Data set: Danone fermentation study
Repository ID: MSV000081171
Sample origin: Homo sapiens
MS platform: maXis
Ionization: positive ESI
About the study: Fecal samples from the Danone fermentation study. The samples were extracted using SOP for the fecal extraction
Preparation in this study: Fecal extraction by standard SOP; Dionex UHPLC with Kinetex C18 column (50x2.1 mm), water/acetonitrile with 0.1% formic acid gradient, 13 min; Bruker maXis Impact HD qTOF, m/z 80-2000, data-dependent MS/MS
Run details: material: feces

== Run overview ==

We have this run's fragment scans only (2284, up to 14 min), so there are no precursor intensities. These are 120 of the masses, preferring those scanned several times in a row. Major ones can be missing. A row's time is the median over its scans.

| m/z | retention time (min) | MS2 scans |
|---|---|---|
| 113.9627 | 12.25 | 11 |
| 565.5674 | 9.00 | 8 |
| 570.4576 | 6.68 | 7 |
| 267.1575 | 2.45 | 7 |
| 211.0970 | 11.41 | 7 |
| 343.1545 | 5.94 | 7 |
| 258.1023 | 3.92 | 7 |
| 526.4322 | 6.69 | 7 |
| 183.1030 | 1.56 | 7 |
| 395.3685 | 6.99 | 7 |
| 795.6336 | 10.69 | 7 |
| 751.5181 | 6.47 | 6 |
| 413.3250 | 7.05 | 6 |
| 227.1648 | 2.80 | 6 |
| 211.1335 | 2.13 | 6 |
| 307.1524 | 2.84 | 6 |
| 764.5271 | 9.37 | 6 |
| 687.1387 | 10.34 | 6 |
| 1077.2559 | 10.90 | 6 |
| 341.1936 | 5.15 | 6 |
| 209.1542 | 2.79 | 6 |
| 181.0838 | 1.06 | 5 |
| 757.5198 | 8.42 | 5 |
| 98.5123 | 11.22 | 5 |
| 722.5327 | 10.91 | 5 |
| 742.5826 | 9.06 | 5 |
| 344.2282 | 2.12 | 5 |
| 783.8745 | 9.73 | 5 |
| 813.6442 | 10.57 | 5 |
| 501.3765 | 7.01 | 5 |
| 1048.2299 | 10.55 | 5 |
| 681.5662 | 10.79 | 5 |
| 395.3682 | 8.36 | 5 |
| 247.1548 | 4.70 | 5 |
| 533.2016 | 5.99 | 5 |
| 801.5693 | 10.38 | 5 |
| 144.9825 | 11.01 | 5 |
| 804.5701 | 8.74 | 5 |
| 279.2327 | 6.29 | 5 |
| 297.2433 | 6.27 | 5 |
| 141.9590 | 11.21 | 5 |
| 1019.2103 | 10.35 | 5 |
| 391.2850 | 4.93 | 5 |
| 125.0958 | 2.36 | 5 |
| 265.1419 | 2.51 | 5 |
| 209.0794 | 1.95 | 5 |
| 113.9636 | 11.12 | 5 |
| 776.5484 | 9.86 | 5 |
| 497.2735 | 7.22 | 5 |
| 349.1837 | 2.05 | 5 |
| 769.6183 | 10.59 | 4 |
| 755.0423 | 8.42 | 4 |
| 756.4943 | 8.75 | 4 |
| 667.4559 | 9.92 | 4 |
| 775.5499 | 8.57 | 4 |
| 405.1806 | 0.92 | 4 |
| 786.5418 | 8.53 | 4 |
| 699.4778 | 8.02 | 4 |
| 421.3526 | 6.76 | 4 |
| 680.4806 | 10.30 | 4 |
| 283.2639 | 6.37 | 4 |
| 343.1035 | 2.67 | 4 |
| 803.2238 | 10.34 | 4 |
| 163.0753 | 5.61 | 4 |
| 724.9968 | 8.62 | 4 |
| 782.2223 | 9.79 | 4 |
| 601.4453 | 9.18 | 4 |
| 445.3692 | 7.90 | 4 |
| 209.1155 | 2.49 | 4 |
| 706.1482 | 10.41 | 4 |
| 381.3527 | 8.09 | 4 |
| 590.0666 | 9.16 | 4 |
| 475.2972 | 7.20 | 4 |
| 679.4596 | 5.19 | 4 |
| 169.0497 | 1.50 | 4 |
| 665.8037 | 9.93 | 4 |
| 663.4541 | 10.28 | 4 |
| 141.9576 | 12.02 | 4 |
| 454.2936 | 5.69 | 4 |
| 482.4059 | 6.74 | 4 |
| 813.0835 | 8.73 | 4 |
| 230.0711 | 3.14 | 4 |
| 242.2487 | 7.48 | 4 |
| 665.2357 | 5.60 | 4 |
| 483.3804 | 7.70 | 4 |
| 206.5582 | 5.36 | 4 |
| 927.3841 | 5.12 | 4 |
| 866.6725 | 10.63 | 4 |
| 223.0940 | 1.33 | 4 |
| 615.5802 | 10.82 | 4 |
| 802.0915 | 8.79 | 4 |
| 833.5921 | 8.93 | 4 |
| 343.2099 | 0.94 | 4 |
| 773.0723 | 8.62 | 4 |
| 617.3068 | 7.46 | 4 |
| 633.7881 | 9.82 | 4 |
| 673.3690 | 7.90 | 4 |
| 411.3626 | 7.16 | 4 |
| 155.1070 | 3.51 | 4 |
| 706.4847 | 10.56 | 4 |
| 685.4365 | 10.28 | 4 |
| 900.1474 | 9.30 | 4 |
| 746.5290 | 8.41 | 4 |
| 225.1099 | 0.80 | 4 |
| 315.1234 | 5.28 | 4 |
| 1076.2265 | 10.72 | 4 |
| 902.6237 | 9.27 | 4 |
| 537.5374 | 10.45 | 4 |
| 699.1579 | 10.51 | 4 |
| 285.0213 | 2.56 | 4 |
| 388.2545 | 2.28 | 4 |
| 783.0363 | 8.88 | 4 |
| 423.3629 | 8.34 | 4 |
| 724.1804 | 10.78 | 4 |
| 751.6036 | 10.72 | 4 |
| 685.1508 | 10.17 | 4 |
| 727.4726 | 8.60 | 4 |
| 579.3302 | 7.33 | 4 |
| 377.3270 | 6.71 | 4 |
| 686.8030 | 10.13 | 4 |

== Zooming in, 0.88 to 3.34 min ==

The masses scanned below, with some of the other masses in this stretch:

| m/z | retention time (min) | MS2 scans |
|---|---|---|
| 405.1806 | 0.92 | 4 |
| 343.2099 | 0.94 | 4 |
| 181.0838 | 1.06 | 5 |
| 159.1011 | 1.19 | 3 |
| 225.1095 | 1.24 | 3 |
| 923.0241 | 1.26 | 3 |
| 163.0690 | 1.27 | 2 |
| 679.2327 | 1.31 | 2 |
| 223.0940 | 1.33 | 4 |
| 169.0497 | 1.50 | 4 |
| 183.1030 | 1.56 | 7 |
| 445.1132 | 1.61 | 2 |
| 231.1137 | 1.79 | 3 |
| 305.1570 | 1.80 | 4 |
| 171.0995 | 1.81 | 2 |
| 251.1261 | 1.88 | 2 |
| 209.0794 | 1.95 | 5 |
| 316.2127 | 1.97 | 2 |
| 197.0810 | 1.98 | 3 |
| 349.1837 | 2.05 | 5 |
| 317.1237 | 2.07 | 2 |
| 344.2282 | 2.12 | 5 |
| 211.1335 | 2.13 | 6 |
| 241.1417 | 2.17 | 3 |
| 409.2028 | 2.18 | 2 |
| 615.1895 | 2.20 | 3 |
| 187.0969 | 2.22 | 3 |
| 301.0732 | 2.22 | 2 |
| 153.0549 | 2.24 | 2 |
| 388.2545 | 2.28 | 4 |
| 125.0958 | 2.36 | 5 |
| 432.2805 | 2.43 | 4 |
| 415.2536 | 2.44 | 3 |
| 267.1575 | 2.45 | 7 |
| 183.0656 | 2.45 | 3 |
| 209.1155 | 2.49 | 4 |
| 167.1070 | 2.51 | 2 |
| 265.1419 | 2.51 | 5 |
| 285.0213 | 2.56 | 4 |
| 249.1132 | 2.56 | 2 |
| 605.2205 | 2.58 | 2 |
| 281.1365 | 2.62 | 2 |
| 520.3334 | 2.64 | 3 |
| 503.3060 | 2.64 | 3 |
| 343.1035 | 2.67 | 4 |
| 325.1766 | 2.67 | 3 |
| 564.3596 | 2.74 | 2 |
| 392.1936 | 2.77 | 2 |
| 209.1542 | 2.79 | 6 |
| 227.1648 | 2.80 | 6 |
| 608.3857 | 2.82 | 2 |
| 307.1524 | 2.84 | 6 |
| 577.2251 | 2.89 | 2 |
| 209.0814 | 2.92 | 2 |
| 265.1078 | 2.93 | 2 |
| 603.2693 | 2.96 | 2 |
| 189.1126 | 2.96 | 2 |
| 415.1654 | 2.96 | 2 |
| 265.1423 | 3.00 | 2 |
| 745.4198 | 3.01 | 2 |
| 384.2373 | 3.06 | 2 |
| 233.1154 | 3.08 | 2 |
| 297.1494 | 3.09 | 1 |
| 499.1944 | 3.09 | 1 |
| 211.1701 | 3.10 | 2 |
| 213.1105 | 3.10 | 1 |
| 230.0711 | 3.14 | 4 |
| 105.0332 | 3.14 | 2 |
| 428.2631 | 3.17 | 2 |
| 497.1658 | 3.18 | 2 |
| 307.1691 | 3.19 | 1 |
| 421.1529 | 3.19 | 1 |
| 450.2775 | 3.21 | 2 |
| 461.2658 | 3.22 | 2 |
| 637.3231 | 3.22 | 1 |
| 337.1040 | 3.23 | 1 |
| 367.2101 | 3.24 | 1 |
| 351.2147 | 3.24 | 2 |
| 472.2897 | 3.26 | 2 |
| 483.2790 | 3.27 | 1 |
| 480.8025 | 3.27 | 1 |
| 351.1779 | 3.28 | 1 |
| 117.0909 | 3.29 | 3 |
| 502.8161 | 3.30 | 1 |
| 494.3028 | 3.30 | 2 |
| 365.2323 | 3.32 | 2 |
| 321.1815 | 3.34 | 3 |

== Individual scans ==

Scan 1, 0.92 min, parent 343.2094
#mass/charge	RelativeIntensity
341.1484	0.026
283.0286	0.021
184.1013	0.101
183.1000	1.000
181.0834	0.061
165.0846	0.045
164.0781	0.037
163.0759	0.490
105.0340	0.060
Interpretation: Ion formula C16H32NaO6+; adduct and structure open.
Fragment ions:
  183.1000 = C8H16NaO3+
  181.0834 = C8H14NaO3+
  163.0759 = C10H11O2+
  105.0340 = C7H5O+

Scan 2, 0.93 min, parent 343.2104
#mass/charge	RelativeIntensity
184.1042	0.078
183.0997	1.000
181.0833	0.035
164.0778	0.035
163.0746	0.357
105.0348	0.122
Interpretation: Ion formula C16H32NaO6+; adduct and structure open.
Fragment ions:
  183.0997 = C8H16NaO3+
  163.0746 = C10H11O2+

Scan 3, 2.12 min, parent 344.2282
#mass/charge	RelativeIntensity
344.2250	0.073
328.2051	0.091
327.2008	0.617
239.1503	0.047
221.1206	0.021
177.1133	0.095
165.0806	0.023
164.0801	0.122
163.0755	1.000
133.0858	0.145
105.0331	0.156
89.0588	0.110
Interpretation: Best structure, with high confidence: heptaethylene glycol, OCCOCCOCCOCCOCCOCCOCCO (C14H30O8, [M+NH4]+). Likely class: Organooxygen compounds.
Fragment ions:
  344.2250 = precursor
  327.2008 = C14H31O8+
  163.0755 = C10H11O2+
  133.0858 = C6H13O3+ (*CCOCCOCCO)
  105.0331 = C7H5O+
  89.0588 = C4H9O2+ (*CCOCCO)
Ranked candidates for C14H30O8 [M+NH4]+:
  heptaethylene glycol, OCCOCCOCCOCCOCCOCCOCCO (0.91)
  something else (0.09)

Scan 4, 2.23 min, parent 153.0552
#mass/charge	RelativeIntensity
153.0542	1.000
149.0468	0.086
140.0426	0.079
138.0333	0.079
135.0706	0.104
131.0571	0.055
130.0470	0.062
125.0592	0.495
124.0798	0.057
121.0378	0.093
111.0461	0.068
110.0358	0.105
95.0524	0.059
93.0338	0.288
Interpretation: Ion formula C8H9O3+; adduct and structure open.
Fragment ions:
  125.0592 = C7H9O2+
  110.0358 = C6H6O2+•
  93.0338 = C6H5O+

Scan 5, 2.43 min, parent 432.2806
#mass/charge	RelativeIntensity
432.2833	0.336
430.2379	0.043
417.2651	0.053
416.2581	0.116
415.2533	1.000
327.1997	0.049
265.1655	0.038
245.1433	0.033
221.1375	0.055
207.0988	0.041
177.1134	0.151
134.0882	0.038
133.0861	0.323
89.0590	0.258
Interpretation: Ion formula C18H42NO10+; adduct and structure open. This ion alone may not settle the call.
Fragment ions:
  432.2833 = precursor
  415.2533 = C18H39O10+
  327.1997 = C14H31O8+
  221.1375 = C10H21O5+
  133.0861 = C6H13O3+
  89.0590 = C4H9O2+

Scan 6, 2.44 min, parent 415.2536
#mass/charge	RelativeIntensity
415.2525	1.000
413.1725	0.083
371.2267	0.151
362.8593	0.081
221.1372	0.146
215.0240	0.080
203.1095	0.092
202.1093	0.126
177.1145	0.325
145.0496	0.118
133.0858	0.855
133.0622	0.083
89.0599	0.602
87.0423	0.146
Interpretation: [M+H]+ of C18H38O10, probably Nonaethylene glycol, OCCOCCOCCOCCOCCOCCOCCOCCOCCO.
Fragment ions:
  415.2525 = precursor
  371.2267 = C16H35O9+
  221.1372 = C10H21O5+ (*CCOCCOCCOCCOCCO)
  145.0496 = C6H9O4+
  133.0858 = C6H13O3+ (*CCOCCOCCO)
  89.0599 = C4H9O2+ (*CCOCCO)
Ranked candidates for C18H38O10 [M+H]+:
  Nonaethylene glycol, OCCOCCOCCOCCOCCOCCOCCOCCOCCO (0.82)
  OCCOCCOCCOCC(COCCO)COCCOCCOCCO (0.06)
  something else (0.12)

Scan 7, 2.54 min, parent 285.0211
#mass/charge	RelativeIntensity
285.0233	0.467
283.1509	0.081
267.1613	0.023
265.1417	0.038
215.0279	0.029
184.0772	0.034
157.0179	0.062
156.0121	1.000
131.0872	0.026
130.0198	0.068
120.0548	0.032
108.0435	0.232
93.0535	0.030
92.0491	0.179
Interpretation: Tentative: Sulfachloropyridazine (C10H9ClN4O2S, [M+H]+), Nc1ccc(S(=O)(=O)Nc2ccc(Cl)nn2)cc1, or a close isomer. Could also be Sulfaclozine (Nc1ccc(S(=O)(=O)Nc2cncc(Cl)n2)cc1).
Fragment ions:
  285.0233 = precursor
  156.0121 = C6H6NO2S+
  108.0435 = C6H6NO+
  92.0491 = C6H6N+

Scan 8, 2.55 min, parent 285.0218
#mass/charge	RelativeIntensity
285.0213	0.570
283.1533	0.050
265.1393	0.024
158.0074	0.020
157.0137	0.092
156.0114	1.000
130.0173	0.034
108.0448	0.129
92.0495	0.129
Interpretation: C10H9ClN4O2S, seen as [M+H]+. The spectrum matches Sulfachloropyridazine, Nc1ccc(S(=O)(=O)Nc2ccc(Cl)nn2)cc1 (MSI level 2). Ambiguous: Sulfaclozine (Nc1ccc(S(=O)(=O)Nc2cncc(Cl)n2)cc1) fits too.
Fragment ions:
  285.0213 = precursor
  156.0114 = C6H6NO2S+
  130.0173 = C4H5ClN3+
  108.0448 = C6H6NO+
  92.0495 = C6H6N+

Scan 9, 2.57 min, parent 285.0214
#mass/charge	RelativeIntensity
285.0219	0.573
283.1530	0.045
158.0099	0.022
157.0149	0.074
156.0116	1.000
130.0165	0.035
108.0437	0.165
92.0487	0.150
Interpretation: Best structure, with high confidence: Sulfachloropyridazine, Nc1ccc(S(=O)(=O)Nc2ccc(Cl)nn2)cc1 (C10H9ClN4O2S, [M+H]+).
Fragment ions:
  285.0219 = precursor
  156.0116 = C6H6NO2S+ (*S(=O)(=O)c1ccc(N)cc1)
  108.0437 = C6H6NO+
  92.0487 = C6H6N+ (*c1ccc(N)cc1)
Ranked candidates for C10H9ClN4O2S [M+H]+:
  Sulfachloropyridazine, Nc1ccc(S(=O)(=O)Nc2ccc(Cl)nn2)cc1 (0.91)
  Sulfaclozine, Nc1ccc(S(=O)(=O)Nc2cncc(Cl)n2)cc1 (0.04)
  something else (0.05)

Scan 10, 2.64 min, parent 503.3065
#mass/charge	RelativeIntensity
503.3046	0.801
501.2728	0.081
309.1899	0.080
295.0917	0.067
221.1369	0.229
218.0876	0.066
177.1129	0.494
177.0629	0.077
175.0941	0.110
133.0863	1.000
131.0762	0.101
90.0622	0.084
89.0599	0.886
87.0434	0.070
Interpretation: Best structure, with high confidence: undecaethylene glycol, OCCOCCOCCOCCOCCOCCOCCOCCOCCOCCOCCO (C22H46O12, [M+H]+). Likely class: Organooxygen compounds.
Fragment ions:
  503.3046 = precursor
  309.1899 = C14H29O7+ (*CCOCCOCCOCCOCCOCCOCCO)
  221.1369 = C10H21O5+ (*CCOCCOCCOCCOCCO)
  177.1129 = C8H17O4+ (*CCOCCOCCOCCO)
  133.0863 = C6H13O3+ (*CCOCCOCCO)
  89.0599 = C4H9O2+ (*CCOCCO)
  87.0434 = C4H7O2+
Ranked candidates for C22H46O12 [M+H]+:
  undecaethylene glycol, OCCOCCOCCOCCOCCOCCOCCOCCOCCOCCOCCO (0.91)
  something else (0.09)

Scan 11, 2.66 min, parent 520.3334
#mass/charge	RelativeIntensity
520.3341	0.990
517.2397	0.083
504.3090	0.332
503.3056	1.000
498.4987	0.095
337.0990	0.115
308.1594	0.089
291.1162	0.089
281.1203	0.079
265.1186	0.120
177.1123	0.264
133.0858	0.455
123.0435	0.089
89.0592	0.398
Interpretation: Elutes with scan 10, and together they fit one molecule, C22H46O12, as [M+H]+ there and [M+NH4]+ here. Best structure, with high confidence: undecaethylene glycol, OCCOCCOCCOCCOCCOCCOCCOCCOCCOCCOCCO (C22H46O12, [M+NH4]+).
Fragment ions:
  520.3341 = precursor
  503.3056 = C22H47O12+
  177.1123 = C8H17O4+ (*CCOCCOCCOCCO)
  133.0858 = C6H13O3+ (*CCOCCOCCO)
  123.0435 = C7H7O2+
  89.0592 = C4H9O2+ (*CCOCCO)
Ranked candidates for C22H46O12 [M+NH4]+:
  undecaethylene glycol, OCCOCCOCCOCCOCCOCCOCCOCCOCCOCCOCCO (0.90)
  something else (0.10)

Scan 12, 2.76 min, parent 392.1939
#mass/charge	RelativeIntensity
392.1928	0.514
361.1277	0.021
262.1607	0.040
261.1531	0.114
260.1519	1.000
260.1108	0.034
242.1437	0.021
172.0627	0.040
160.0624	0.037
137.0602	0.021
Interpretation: Ion C18H26N5O5+, likely [M+H]+ of C18H25N5O5; structure open. Likely class: Purine nucleosides.
Fragment ions:
  392.1928 = precursor
  260.1519 = C15H20N2O2+•
Ranked candidates for C18H25N5O5 [M+H]+:
  CCCCCC(O)c1cnc2c3ncn(C4OC(CO)C(O)C4O)c3ncn12 (in silico) (0.19)
  CCCCCC(O)C#Cc1nc(N)c2ncn(C3OC(CO)C(O)C3O)c2n1 (0.12)
  something else (0.69)

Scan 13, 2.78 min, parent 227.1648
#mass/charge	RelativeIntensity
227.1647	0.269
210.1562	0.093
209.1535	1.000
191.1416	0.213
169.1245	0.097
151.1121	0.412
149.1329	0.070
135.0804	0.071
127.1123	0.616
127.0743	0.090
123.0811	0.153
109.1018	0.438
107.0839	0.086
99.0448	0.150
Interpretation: Ion C13H23O3+, likely [M+H]+ of C13H22O3; structure open.
Fragment ions:
  227.1647 = precursor
  209.1535 = C13H21O2+
  151.1121 = C10H15O+
  149.1329 = C11H17+
  127.1123 = C8H15O+
  127.0743 = C7H11O2+
  123.0811 = C8H11O+
  109.1018 = C8H13+
  99.0448 = C5H7O2+
Ranked candidates for C13H22O3 [M+H]+:
  6,6-dimethyl-2,5,10-undecanetrione, CC(=O)CCCC(C)(C)C(=O)CCC(C)=O (0.19)
  something else (0.81)

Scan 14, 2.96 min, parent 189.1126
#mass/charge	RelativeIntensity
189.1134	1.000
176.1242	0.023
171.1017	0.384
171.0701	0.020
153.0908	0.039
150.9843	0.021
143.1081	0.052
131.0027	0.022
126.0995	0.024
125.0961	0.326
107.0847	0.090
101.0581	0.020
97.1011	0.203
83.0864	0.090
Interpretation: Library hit: Azelaic acid; C9H16O4; [M+H]+; C(CCCCCC(=O)O)CC(=O)O. A positional isomer or stereoisomer could give the same spectrum.
Fragment ions:
  189.1134 = precursor
  171.1017 = C9H15O3+
  153.0908 = C9H13O2+
  125.0961 = C8H13O+
  107.0847 = C8H11+
  97.1011 = C7H13+
  83.0864 = C6H11+

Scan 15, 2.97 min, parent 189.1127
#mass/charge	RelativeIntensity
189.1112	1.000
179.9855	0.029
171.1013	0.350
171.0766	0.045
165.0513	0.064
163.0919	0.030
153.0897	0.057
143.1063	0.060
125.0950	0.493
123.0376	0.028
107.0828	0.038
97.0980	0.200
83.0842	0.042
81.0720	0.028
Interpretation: Ion C9H17O4+, likely [M+H]+ of C9H16O4; structure open.
Fragment ions:
  189.1112 = precursor
  171.1013 = C9H15O3+
  143.1063 = C8H15O2+
  125.0950 = C8H13O+

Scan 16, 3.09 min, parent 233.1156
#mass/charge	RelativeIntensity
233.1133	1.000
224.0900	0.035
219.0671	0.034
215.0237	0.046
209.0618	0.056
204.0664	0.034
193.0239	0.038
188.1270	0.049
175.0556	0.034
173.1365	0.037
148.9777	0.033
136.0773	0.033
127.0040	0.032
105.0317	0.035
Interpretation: Tentative composition C12H18NaO3+. This scan alone may not settle the call.

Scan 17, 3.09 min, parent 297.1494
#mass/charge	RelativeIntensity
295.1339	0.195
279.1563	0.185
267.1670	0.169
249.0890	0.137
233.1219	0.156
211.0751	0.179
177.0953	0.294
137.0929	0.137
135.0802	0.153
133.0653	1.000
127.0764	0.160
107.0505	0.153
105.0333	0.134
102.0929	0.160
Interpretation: Ion formula C19H21O3+; adduct and structure open. This scan alone may not settle the call. Much of the strong signal is not assigned to this ion.

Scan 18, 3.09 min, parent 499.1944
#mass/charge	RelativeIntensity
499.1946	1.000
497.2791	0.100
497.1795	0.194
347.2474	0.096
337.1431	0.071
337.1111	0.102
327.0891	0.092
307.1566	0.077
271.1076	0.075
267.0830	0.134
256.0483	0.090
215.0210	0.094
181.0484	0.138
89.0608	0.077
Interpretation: Tentative composition C25H32NaO9+. This ion alone may not settle the call.

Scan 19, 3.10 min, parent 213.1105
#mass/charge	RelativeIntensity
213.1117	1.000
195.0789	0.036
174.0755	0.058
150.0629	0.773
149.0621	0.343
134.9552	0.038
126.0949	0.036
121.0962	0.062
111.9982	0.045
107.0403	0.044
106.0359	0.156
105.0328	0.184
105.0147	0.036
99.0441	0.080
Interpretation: Small ions: 121.0962 C4H13N2O2+, 99.0441 C5H7O2+. No formula scored well. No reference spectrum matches.

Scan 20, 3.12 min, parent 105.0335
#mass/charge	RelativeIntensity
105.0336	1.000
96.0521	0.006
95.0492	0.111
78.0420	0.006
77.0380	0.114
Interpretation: Ion formula C7H5O+; adduct and structure open. This scan alone may not settle the call.
Fragment ions:
  105.0336 = precursor
  77.0380 = C6H5+
Ranked candidates for C7H4O [M+H]+:
  bicyclo[2.2.1]hepta-1(6),3,5-trien-2-one, O=C1C=C2C=C=C1C2 (0.08)
  bicyclo[3.1.0]hexa-1,3,5-triene-2-carbaldehyde, O=Cc1ccc2cc1-2 (0.05)
  C=C1C=C=C=CC1=O (0.03)
  something else (0.84)

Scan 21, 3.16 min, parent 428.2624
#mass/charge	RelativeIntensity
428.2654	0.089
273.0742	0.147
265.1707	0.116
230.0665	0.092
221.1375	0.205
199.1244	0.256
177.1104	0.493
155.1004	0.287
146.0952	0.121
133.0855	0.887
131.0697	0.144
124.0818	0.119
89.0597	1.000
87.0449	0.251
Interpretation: Tentative composition C22H38NO7+. This scan alone may not settle the call.
Fragment ions:
  428.2654 = precursor
  230.0665 = C9H12NO6+
  221.1375 = C10H21O5+
  133.0855 = C6H13O3+
  131.0697 = C6H11O3+
  89.0597 = C4H9O2+
  87.0449 = C4H7O2+

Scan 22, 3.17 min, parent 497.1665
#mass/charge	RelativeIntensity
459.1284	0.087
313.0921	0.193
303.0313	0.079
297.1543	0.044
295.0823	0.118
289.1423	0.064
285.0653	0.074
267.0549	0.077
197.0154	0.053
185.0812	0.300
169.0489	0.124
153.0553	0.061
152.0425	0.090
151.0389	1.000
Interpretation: Ion C23H29O12+, likely [M+H]+ of C23H28O12; structure open.
Fragment ions:
  313.0921 = C14H17O8+
  295.0823 = C14H15O7+
  289.1423 = C17H21O4+
  185.0812 = C9H13O4+
  169.0489 = C8H9O4+
  153.0553 = C8H9O3+
  151.0389 = C8H7O3+
Ranked candidates for C23H28O12 [M+H]+:
  COc1cc(C(=O)OCC2OC(Oc3cc(OC)c(OC)c(OC)c3)C(O)C(O)C2O)ccc1O (0.45)
  something else (0.55)

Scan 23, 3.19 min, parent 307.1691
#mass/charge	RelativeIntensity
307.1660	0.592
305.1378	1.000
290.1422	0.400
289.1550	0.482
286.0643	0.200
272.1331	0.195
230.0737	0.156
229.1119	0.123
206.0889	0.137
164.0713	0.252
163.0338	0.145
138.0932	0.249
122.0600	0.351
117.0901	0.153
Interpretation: Mass differences fit NH3 to 290.1422. No formula scored well. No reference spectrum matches.

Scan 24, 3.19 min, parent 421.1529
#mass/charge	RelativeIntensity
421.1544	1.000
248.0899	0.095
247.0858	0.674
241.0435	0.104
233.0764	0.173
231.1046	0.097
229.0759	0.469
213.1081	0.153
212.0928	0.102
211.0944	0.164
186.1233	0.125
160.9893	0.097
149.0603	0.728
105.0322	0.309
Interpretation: Tentative composition C19H25N4O5S+.
Fragment ions:
  421.1544 = precursor
  241.0435 = C13H9N2OS+
  231.1046 = C11H19O3S+
  211.0944 = C9H13N3O3+•
  186.1233 = C8H16N3O2+
  160.9893 = C5H5O4S+
  149.0603 = C9H9O2+
  105.0322 = C5H3N3+•
Ranked candidates for C19H24N4O5S [M+H]+:
  CCCCC(Sc1nc(N)c(NC(=O)c2ccc(OCC)cc2)c(=O)[nH]1)C(=O)O (0.43)
  something else (0.57)

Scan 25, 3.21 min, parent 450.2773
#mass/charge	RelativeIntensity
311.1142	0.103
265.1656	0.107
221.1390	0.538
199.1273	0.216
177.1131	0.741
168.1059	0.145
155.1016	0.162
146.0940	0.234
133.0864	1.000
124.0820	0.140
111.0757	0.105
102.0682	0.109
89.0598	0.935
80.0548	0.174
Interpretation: Small ions: 133.0864 C6H13O3+, 89.0598 C4H9O2+. Commonly read as 133.0864 (polyethylene glycol unit), 89.0598 (polyethylene glycol unit), though other structures fit. No formula scored well. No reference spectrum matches.

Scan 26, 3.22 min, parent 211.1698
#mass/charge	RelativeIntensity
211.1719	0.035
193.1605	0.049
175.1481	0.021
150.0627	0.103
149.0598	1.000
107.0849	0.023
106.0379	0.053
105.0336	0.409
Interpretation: Ion formula C13H23O2+; adduct and structure open. This scan alone may not settle the call. Much of the strong signal is not assigned to this ion.

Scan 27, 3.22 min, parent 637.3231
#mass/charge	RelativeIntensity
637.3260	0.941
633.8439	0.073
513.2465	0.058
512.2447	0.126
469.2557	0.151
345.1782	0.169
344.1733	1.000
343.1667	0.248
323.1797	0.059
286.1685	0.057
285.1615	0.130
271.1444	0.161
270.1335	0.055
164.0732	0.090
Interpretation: Tentative composition C34H45N4O8+. This ion alone may not settle the call.
Fragment ions:
  637.3260 = precursor
  512.2447 = C32H34NO5+
  271.1444 = C16H19N2O2+
  270.1335 = C13H20NO5+

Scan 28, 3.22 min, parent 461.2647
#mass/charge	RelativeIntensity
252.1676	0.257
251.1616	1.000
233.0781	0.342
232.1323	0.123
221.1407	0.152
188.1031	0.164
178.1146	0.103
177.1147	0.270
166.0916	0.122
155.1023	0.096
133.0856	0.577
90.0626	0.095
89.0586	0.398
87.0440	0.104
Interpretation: Tentative composition C25H37N2O6+. This scan alone may not settle the call.

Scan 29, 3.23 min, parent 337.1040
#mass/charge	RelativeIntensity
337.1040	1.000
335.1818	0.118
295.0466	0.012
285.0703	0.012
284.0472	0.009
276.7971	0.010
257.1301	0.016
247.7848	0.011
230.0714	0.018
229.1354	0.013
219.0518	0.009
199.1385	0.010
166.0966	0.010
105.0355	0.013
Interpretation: Tentative composition C18H18NaO5+. This scan alone may not settle the call.

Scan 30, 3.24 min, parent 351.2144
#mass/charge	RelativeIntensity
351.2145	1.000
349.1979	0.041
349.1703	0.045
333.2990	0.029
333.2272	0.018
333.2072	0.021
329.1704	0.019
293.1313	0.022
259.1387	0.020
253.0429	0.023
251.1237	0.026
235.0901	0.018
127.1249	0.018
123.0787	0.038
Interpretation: Tentative composition C20H31O5+. This scan alone may not settle the call.

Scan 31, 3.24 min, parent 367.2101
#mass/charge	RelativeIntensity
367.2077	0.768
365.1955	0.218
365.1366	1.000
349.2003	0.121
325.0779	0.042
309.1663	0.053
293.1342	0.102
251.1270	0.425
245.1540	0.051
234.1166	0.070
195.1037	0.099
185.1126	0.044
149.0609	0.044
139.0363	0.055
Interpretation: Tentative composition C18H32NaO6+. This scan alone may not settle the call.

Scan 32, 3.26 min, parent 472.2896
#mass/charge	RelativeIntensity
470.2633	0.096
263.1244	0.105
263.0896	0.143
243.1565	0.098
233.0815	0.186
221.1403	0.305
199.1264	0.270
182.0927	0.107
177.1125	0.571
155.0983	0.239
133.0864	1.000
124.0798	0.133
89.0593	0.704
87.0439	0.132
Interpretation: Ion formula C24H42NO8+; adduct and structure open. This scan alone may not settle the call.
Fragment ions:
  233.0815 = C13H13O4+
  221.1403 = C13H19NO2+•
  182.0927 = C10H14O3+•
  177.1125 = C8H17O4+
  133.0864 = C6H13O3+
  89.0593 = C4H9O2+
  87.0439 = C4H7O2+

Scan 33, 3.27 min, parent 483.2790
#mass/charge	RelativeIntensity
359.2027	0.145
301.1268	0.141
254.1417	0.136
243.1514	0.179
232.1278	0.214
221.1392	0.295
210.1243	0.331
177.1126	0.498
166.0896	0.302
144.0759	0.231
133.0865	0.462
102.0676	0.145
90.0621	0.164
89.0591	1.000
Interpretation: Small ions: 144.0759 C5H10N3O2+, 133.0865 C6H13O3+, 89.0591 C4H9O2+. Commonly read as 133.0865 (polyethylene glycol unit), 89.0591 (polyethylene glycol unit), though other structures fit. No formula scored well. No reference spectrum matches.

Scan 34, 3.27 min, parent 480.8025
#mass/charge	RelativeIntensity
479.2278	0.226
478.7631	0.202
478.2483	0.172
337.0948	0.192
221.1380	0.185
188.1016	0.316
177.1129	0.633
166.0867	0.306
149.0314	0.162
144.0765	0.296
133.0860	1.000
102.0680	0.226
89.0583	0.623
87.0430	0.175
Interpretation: Small ions: 166.0867 C9H12NO2+, 133.0860 C6H13O3+. Commonly read as 133.0860 (polyethylene glycol unit), though other structures fit. No formula scored well. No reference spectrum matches.

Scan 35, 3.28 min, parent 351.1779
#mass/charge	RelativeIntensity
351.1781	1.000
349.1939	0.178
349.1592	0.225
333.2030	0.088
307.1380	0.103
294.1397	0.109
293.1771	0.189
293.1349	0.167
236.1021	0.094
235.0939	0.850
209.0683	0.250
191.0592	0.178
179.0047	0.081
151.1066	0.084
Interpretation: Tentative composition C17H28NaO6+.

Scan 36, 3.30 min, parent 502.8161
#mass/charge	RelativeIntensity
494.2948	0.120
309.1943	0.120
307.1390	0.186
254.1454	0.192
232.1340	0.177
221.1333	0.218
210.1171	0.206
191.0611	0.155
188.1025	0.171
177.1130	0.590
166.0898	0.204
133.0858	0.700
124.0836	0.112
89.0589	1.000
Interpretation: Small ions: 133.0858 C6H13O3+, 89.0589 C4H9O2+. Commonly read as 133.0858 (polyethylene glycol unit), 89.0589 (polyethylene glycol unit), though other structures fit. No formula scored well. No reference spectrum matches.

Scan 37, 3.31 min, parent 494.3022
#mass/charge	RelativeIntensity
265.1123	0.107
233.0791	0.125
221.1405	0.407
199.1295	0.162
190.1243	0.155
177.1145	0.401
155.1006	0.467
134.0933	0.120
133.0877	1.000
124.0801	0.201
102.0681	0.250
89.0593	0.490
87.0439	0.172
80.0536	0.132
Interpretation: Small ions: 89.0593 C4H9O2+, 87.0439 C4H7O2+. Commonly read as 89.0593 (polyethylene glycol unit), though other structures fit. No formula scored well. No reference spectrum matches.

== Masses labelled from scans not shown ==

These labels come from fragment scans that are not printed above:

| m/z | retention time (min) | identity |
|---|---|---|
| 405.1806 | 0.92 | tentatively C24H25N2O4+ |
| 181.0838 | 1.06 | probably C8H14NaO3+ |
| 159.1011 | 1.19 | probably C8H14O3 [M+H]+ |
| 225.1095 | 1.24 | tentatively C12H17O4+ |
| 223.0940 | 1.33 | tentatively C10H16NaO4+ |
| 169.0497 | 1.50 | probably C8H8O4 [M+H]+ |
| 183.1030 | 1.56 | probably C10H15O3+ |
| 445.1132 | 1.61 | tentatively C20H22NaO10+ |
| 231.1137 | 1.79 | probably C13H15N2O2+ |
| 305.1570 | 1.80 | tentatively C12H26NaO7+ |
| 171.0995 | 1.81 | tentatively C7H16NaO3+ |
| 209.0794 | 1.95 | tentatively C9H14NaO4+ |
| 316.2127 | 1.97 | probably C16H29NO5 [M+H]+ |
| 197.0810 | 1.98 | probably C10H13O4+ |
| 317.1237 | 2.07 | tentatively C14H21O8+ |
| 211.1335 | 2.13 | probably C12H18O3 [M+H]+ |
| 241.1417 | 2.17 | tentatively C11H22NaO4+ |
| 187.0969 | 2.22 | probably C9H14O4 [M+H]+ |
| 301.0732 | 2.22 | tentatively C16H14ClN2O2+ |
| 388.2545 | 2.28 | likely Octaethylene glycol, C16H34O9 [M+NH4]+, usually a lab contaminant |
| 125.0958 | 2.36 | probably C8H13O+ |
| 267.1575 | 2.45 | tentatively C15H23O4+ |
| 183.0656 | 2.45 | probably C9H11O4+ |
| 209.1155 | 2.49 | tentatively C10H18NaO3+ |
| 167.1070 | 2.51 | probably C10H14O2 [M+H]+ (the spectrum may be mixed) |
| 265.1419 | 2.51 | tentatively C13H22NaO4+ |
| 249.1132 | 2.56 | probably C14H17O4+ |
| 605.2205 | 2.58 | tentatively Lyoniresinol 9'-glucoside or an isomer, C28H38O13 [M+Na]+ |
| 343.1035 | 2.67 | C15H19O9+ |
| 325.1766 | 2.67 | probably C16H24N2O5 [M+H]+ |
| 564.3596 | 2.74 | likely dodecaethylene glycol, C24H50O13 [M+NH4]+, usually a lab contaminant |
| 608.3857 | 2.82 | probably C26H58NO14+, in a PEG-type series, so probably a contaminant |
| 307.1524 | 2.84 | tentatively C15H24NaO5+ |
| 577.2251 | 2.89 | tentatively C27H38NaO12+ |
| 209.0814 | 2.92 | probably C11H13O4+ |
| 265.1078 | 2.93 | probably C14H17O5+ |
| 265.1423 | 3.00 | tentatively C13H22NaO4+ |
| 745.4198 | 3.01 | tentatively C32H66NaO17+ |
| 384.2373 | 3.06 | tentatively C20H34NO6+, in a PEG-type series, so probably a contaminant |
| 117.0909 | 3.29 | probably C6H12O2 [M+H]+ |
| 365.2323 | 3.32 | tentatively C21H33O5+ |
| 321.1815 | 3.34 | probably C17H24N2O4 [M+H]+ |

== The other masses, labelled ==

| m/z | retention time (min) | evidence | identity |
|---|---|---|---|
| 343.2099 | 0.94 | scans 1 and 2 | C16H32NaO6+ |
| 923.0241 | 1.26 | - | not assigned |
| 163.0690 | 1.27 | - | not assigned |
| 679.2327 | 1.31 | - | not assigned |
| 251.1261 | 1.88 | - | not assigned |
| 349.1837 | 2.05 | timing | probably [M+Na]+ of the molecule that gives 344.2282 (heptaethylene glycol), usually a lab contaminant |
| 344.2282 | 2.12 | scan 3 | heptaethylene glycol, C14H30O8 [M+NH4]+, usually a lab contaminant |
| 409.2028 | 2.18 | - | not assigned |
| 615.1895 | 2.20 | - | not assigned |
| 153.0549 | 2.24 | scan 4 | C8H9O3+ |
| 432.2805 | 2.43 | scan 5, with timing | probably [M+NH4]+ of the molecule that gives 415.2536 (likely Nonaethylene glycol), usually a lab contaminant |
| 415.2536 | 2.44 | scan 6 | likely Nonaethylene glycol, C18H38O10 [M+H]+, usually a lab contaminant |
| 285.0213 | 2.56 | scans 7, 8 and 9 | putatively Sulfachloropyridazine or an isomer, C10H9ClN4O2S [M+H]+, often an added standard |
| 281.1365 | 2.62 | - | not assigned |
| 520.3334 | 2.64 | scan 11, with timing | probably [M+NH4]+ of the molecule that gives 503.3060 (undecaethylene glycol), usually a lab contaminant |
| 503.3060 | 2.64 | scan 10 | undecaethylene glycol, C22H46O12 [M+H]+, usually a lab contaminant |
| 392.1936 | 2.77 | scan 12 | probably C18H25N5O5 [M+H]+ |
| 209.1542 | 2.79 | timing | probably [M+H-H2O]+ of the molecule that gives 227.1648 (C13H22O3) |
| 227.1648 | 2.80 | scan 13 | probably C13H22O3 [M+H]+ |
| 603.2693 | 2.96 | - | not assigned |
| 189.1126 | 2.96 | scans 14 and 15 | putatively Azelaic acid, C9H16O4 [M+H]+ |
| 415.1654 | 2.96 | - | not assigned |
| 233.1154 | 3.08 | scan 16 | tentatively C12H18NaO3+ |
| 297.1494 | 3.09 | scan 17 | probably C19H21O3+ (the spectrum may be mixed) |
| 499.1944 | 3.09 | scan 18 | tentatively C25H32NaO9+ |
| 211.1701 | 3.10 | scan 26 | probably C13H23O2+ (the spectrum may be mixed) |
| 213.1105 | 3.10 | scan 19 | not assigned |
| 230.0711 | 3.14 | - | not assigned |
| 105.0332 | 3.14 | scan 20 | probably C7H5O+ |
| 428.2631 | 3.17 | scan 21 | tentatively C22H38NO7+, in a PEG-type series, so probably a contaminant |
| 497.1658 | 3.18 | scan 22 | probably C23H28O12 [M+H]+ |
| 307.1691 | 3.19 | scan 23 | not assigned |
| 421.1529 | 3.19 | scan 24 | tentatively C19H25N4O5S+ |
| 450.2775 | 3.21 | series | likely a PEG-type polymer or detergent, one of a series 44.026 Da apart in neutral mass |
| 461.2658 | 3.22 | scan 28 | tentatively C25H37N2O6+ |
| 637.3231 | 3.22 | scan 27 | tentatively C34H45N4O8+ |
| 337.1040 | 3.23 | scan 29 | tentatively C18H18NaO5+ |
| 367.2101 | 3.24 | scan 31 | tentatively C18H32NaO6+ |
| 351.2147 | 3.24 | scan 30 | tentatively C20H31O5+ |
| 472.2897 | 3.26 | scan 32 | probably C24H42NO8+, in a PEG-type series, so probably a contaminant |
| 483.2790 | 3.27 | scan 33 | not assigned |
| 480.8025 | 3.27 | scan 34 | not assigned |
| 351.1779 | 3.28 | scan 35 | tentatively C17H28NaO6+ |
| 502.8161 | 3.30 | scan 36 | not assigned |
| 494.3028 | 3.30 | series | likely a PEG-type polymer or detergent, one of a series 44.026 Da apart in neutral mass |

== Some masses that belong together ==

- At 2.12 min, 2 masses probably come from one molecule, heptaethylene glycol (C14H30O8), usually a lab contaminant: 344.2282 [M+NH4]+ and 349.1837 [M+Na]+.
- At 2.44 min, 2 masses probably come from one molecule, likely Nonaethylene glycol (C18H38O10), usually a lab contaminant: 415.2536 [M+H]+ and 432.2805 [M+NH4]+.
- At 2.64 min, 2 masses probably come from one molecule, undecaethylene glycol (C22H46O12), usually a lab contaminant: 503.3060 [M+H]+ and 520.3334 [M+NH4]+.
- At 2.80 min, 2 masses probably come from one molecule, C13H22O3: 227.1648 [M+H]+ and 209.1542 [M+H-H2O]+.